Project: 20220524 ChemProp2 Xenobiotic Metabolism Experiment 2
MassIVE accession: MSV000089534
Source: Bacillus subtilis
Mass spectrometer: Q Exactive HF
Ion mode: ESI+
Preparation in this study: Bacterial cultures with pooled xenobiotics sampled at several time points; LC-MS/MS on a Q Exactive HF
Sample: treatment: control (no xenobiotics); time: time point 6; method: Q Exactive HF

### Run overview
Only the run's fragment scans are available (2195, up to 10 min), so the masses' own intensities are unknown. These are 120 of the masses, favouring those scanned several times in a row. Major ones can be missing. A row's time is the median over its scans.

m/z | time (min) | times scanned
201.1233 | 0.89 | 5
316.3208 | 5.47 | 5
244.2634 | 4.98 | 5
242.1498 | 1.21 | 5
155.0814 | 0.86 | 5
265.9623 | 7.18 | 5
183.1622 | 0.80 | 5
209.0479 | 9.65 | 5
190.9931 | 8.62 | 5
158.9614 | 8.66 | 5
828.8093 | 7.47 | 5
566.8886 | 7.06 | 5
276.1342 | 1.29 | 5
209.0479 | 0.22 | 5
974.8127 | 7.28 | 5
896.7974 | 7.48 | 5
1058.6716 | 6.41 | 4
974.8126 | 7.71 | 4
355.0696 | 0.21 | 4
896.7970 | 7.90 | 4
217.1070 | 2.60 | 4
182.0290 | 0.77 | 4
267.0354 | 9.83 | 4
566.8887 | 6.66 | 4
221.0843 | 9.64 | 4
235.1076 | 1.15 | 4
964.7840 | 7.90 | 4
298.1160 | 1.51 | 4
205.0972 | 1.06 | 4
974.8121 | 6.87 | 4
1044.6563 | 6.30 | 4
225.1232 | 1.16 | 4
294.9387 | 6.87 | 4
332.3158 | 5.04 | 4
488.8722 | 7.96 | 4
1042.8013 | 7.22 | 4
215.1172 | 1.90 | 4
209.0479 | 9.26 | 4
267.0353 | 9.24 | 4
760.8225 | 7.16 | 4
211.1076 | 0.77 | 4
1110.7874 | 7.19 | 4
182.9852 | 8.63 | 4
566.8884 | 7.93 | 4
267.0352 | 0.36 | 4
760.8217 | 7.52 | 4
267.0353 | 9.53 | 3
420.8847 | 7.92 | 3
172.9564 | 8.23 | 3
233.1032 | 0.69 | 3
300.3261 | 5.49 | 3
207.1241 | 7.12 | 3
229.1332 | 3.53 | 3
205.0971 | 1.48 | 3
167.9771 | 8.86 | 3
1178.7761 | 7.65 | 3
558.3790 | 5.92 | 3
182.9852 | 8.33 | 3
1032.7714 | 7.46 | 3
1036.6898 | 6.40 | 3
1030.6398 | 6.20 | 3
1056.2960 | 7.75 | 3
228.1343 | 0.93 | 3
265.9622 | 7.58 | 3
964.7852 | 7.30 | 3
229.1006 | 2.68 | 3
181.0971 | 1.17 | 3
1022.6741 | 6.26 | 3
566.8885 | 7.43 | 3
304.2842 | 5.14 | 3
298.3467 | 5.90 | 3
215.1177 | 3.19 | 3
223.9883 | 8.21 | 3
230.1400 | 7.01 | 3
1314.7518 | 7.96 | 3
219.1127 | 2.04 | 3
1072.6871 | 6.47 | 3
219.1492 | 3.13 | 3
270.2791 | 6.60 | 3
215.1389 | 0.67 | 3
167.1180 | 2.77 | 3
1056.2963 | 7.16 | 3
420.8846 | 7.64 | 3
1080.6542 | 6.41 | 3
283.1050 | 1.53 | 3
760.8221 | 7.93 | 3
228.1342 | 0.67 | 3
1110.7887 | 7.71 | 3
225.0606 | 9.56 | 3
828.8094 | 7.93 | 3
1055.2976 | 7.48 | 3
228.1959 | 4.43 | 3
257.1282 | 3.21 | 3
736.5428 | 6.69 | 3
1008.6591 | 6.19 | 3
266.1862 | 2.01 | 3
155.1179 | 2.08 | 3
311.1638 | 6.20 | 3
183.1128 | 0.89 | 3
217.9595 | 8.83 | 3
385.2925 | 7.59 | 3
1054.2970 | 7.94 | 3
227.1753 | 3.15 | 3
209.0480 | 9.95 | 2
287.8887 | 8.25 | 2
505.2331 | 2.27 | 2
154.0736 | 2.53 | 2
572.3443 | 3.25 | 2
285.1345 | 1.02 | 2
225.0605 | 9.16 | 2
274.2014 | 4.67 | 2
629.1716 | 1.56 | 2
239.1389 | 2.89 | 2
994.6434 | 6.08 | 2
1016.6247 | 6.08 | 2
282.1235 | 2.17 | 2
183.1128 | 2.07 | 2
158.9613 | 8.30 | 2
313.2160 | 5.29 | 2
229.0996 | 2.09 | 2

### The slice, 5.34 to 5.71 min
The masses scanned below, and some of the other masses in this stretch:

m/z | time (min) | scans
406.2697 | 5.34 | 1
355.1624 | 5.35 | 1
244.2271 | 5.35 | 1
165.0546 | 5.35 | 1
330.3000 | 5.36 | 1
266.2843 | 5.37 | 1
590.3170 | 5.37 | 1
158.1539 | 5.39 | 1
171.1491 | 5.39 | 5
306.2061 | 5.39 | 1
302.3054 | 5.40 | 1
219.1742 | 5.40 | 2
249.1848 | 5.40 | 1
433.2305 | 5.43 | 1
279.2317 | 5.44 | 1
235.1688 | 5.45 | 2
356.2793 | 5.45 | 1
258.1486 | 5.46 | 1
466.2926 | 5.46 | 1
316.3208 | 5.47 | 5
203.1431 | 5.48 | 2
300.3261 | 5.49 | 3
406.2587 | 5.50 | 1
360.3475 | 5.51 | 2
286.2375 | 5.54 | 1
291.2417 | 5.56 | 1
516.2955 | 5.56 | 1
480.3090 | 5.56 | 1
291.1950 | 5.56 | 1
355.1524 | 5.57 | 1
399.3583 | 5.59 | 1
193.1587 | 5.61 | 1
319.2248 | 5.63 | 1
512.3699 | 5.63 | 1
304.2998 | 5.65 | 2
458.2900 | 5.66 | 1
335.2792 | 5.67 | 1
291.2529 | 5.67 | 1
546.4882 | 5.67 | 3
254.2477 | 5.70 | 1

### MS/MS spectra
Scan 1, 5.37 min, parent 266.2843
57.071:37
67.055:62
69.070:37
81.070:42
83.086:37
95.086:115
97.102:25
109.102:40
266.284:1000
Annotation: Composition C18H36N+; not identified further.
Peak assignments: 57.071 C4H9+; 67.055 C5H7+; 69.070 C5H9+; 81.070 C6H9+; 83.086 C6H11+; 95.086 C7H11+; 97.102 C7H13+; 109.102 C8H13+; 266.284 precursor

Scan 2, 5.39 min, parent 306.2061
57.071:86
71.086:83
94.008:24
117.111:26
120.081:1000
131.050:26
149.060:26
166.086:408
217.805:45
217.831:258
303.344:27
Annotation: C18H28NO3+; most likely C18H27NO3 as [M+H]+. No structure assigned.
Possible structures for C18H27NO3 [M+H]+ (probability): 0.29 Phe-C9:0, CCCCCCCCC(=O)NC(Cc1ccccc1)C(=O)O; 0.71 other
Peak assignments: 57.071 C4H9+; 71.086 C5H11+; 120.081 C8H10N+; 166.086 C9H12NO2+

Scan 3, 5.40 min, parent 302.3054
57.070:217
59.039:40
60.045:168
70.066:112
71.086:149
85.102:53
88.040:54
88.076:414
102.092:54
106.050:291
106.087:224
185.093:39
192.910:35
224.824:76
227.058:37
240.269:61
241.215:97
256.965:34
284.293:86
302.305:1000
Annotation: Composition C18H40NO2+; not identified further.
Peak assignments: 57.070 C4H9+; 71.086 C5H11+; 85.102 C6H13+; 240.269 C16H34N+; 302.305 precursor

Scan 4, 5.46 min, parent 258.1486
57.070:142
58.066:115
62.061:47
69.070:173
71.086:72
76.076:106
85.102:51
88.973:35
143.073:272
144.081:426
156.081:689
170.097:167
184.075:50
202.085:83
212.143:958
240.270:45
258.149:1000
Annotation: C16H20NO2+; most likely C16H19NO2 as [M+H]+. No structure assigned.
Possible structures for C16H19NO2 [M+H]+ (probability): 0.15 4-methyl-2-(naphthalen-2-ylamino)pentanoic acid, CC(C)CC(Nc1ccc2ccccc2c1)C(=O)O; 0.85 other
Peak assignments: 57.070 C4H9+; 58.066 C3H8N+; 62.061 C2H8NO+; 69.070 C5H9+; 71.086 C5H11+; 76.076 C3H10NO+; 85.102 C6H13+; 143.073 C10H9N+•; 144.081 C10H10N+; 156.081 C11H10N+; 170.097 C12H12N+; 212.143 C15H18N+; 258.149 precursor

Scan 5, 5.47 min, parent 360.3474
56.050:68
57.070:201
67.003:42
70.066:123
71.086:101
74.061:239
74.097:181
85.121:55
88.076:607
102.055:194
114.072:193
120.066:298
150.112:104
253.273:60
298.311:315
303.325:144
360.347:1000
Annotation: Ion formula probably C21H46NO3+.
Peak assignments: 56.050 C3H6N+; 57.070 C4H9+; 70.066 C4H8N+; 71.086 C5H11+; 74.061 C3H8NO+; 74.097 C4H12N+; 88.076 C4H10NO+; 102.055 C4H8NO2+; 120.066 C4H10NO3+; 150.112 C6H16NO3+; 298.311 C19H40NO+; 360.347 precursor

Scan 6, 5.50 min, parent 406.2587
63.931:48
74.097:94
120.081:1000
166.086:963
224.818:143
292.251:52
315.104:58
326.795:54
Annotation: Ion formula probably C23H36NO5+.
Possible structures for C23H35NO5 [M+H]+ (probability): 0.13 O=C(O)CCCCCCCCCCCCC(=O)NC(Cc1ccccc1)C(=O)O (in silico); 0.05 CCCCC(CC)COC(=O)CCCCC(=O)NC(Cc1ccccc1)C(=O)O (in silico); 0.03 CCCCCCCCCCOC(=O)CCC(=O)NC(Cc1ccccc1)C(=O)O (in silico); 0.79 other
Peak assignments: 74.097 C4H12N+; 120.081 C8H10N+; 166.086 C9H12NO2+

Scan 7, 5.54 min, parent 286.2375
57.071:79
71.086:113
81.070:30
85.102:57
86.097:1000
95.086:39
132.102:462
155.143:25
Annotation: [M+H]+ of C16H31NO3; a weak lead is 2-(decanoylamino)hexanoic acid, CCCCCCCCCC(=O)NC(CCCC)C(=O)O or something close to it.
Peak assignments: 57.071 C4H9+; 71.086 C5H11+; 85.102 C6H13+; 86.097 C5H12N+; 132.102 C6H14NO2+

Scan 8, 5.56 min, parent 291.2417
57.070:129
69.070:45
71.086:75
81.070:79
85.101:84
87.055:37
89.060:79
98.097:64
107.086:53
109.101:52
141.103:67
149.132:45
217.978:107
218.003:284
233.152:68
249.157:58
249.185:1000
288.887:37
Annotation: Fragments with one fitting formula: 141.103 C7H13N2O+, 109.101 C8H13+, 107.086 C8H11+, 98.097 C6H12N+, 89.060 C4H9O2+, 85.101 C6H13+, 81.070 C6H9+, 71.086 C5H11+, 57.070 C4H9+.

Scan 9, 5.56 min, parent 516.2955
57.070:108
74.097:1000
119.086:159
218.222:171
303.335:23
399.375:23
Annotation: Ranked ion formulas (unconfirmed): C29H42NO7+, score 0.60. Under C29H42NO7+: fragments: 119.086 C9H11+, 74.097 C4H12N+, 57.070 C4H9+.

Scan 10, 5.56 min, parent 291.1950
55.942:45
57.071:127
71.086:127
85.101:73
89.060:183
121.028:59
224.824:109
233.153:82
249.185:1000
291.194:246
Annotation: Composition C18H27O3+; not identified further.
Peak assignments: 57.071 C4H9+; 71.086 C5H11+; 85.101 C6H13+; 121.028 C7H5O2+; 249.185 C16H25O2+; 291.194 precursor

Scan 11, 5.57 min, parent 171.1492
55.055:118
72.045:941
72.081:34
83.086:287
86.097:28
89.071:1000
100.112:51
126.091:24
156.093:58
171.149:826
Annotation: C9H19N2O+; most likely C9H18N2O as [M+H]+. No structure assigned.
Possible structures for C9H18N2O [M+H]+ (probability): 0.28 3-Cyclohexyl-1,1-dimethylurea, CN(C)C(=O)NC1CCCCC1; 0.72 other
Peak assignments: 55.055 C4H7+; 72.045 C3H6NO+; 83.086 C6H11+; 89.071 C3H9N2O+; 100.112 C6H14N+; 171.149 precursor

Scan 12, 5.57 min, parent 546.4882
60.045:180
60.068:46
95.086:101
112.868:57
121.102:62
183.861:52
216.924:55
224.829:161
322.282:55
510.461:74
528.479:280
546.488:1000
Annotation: Likely the lipid Cer 35:4;O2 (C35H63NO3, [M+H]+).
Peak assignments: 60.045 C2H6NO+; 95.086 C7H11+; 121.102 C9H13+; 528.479 C35H62NO2+; 546.488 precursor

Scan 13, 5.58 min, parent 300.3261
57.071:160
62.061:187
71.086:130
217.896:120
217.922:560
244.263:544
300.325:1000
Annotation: Ion formula probably C19H42NO+.
Possible structures for C19H41NO [M+H]+ (probability): 0.17 2-(heptadecan-2-ylamino)ethanol, CCCCCCCCCCCCCCCC(C)NCCO; 0.83 other
Peak assignments: 57.071 C4H9+; 62.061 C2H8NO+; 71.086 C5H11+; 244.263 C15H34NO+; 300.325 precursor

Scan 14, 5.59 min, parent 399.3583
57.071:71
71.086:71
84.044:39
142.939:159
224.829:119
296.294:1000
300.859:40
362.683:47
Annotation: [M+H]+ of C23H46N2O3; a weak lead is pendecamaine, CCCCCCCCCCCCCCCC(=O)NCCC[N+](C)(C)CC(=O)[O-] or something close to it.
Peak assignments: 57.071 C4H9+; 71.086 C5H11+; 296.294 C19H38NO+

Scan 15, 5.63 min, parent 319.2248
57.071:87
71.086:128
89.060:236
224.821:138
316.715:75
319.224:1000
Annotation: Composition C18H32NaO3+; not identified further. Another ion of the same compound would help confirm this.
Peak assignments: 57.071 C4H9+; 71.086 C5H11+; 319.224 precursor

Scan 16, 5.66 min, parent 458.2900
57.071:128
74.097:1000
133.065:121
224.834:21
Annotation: Ranked ion formulas (unconfirmed): C27H40NO5+, score 0.69. Under C27H40NO5+: fragments: 133.065 C9H9O+, 74.097 C4H12N+, 57.071 C4H9+.

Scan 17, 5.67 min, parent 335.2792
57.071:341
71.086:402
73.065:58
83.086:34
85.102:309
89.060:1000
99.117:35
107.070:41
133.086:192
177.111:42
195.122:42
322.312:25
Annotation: [M+H]+ of C18H38O5; a weak lead is 2-[2-[2-(2-decoxyethoxy)ethoxy]ethoxy]ethanol, CCCCCCCCCCOCCOCCOCCOCCO or something close to it.
Peak assignments: 57.071 C4H9+; 71.086 C5H11+; 73.065 C4H9O+; 85.102 C6H13+; 107.070 C4H11O3+; 195.122 C8H19O5+

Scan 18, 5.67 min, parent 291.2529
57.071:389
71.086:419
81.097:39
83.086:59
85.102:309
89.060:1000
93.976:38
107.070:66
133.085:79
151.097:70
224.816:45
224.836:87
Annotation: [M+H]+ of C16H34O4; a weak lead is 2-[2-(2-decoxyethoxy)ethoxy]ethanol, CCCCCCCCCCOCCOCCOCCO or something close to it.
Peak assignments: 57.071 C4H9+; 71.086 C5H11+; 83.086 C6H11+; 85.102 C6H13+; 107.070 C4H11O3+; 151.097 C6H15O4+

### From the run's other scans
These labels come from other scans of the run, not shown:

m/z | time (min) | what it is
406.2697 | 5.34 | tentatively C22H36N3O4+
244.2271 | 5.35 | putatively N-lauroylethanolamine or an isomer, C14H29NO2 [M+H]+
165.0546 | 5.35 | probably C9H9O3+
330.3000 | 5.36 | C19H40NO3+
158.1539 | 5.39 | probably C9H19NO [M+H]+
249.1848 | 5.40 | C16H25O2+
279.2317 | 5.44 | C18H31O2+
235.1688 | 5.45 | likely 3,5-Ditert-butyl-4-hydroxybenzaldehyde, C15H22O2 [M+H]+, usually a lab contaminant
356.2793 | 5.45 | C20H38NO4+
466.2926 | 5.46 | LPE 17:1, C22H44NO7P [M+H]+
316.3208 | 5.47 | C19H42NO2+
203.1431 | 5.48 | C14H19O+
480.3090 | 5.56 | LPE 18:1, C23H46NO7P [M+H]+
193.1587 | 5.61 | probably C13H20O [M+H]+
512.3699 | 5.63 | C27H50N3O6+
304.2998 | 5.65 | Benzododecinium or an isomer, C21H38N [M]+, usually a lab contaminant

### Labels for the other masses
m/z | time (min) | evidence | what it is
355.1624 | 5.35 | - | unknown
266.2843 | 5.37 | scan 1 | C18H36N+
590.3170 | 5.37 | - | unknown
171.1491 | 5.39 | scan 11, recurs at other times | probably C9H18N2O [M+H]+ (perhaps background, or a peak's tail)
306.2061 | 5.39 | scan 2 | probably C18H27NO3 [M+H]+
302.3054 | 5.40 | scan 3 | C18H40NO2+
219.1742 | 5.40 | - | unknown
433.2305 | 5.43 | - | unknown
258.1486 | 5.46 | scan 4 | probably C16H19NO2 [M+H]+
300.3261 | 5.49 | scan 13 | tentatively C19H42NO+
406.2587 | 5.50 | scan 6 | tentatively C23H36NO5+
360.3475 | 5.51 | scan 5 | tentatively C21H46NO3+
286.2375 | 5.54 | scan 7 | tentatively 2-(decanoylamino)hexanoic acid or an isomer, C16H31NO3 [M+H]+
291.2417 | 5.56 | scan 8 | unknown
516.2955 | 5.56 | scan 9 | unknown
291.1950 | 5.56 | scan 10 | C18H27O3+
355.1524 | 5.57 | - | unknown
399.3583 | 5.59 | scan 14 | tentatively pendecamaine or an isomer, C23H46N2O3 [M+H]+, usually a lab contaminant
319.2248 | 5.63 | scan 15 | probably C18H32NaO3+
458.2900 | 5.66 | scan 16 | unknown
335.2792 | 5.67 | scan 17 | tentatively 2-[2-[2-(2-decoxyethoxy)ethoxy]ethoxy]ethanol or an isomer, C18H38O5 [M+H]+, usually a lab contaminant
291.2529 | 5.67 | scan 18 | tentatively 2-[2-(2-decoxyethoxy)ethoxy]ethanol or an isomer, C16H34O4 [M+H]+, usually a lab contaminant
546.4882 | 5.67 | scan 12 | likely Cer 35:4;O2, C35H63NO3 [M+H]+
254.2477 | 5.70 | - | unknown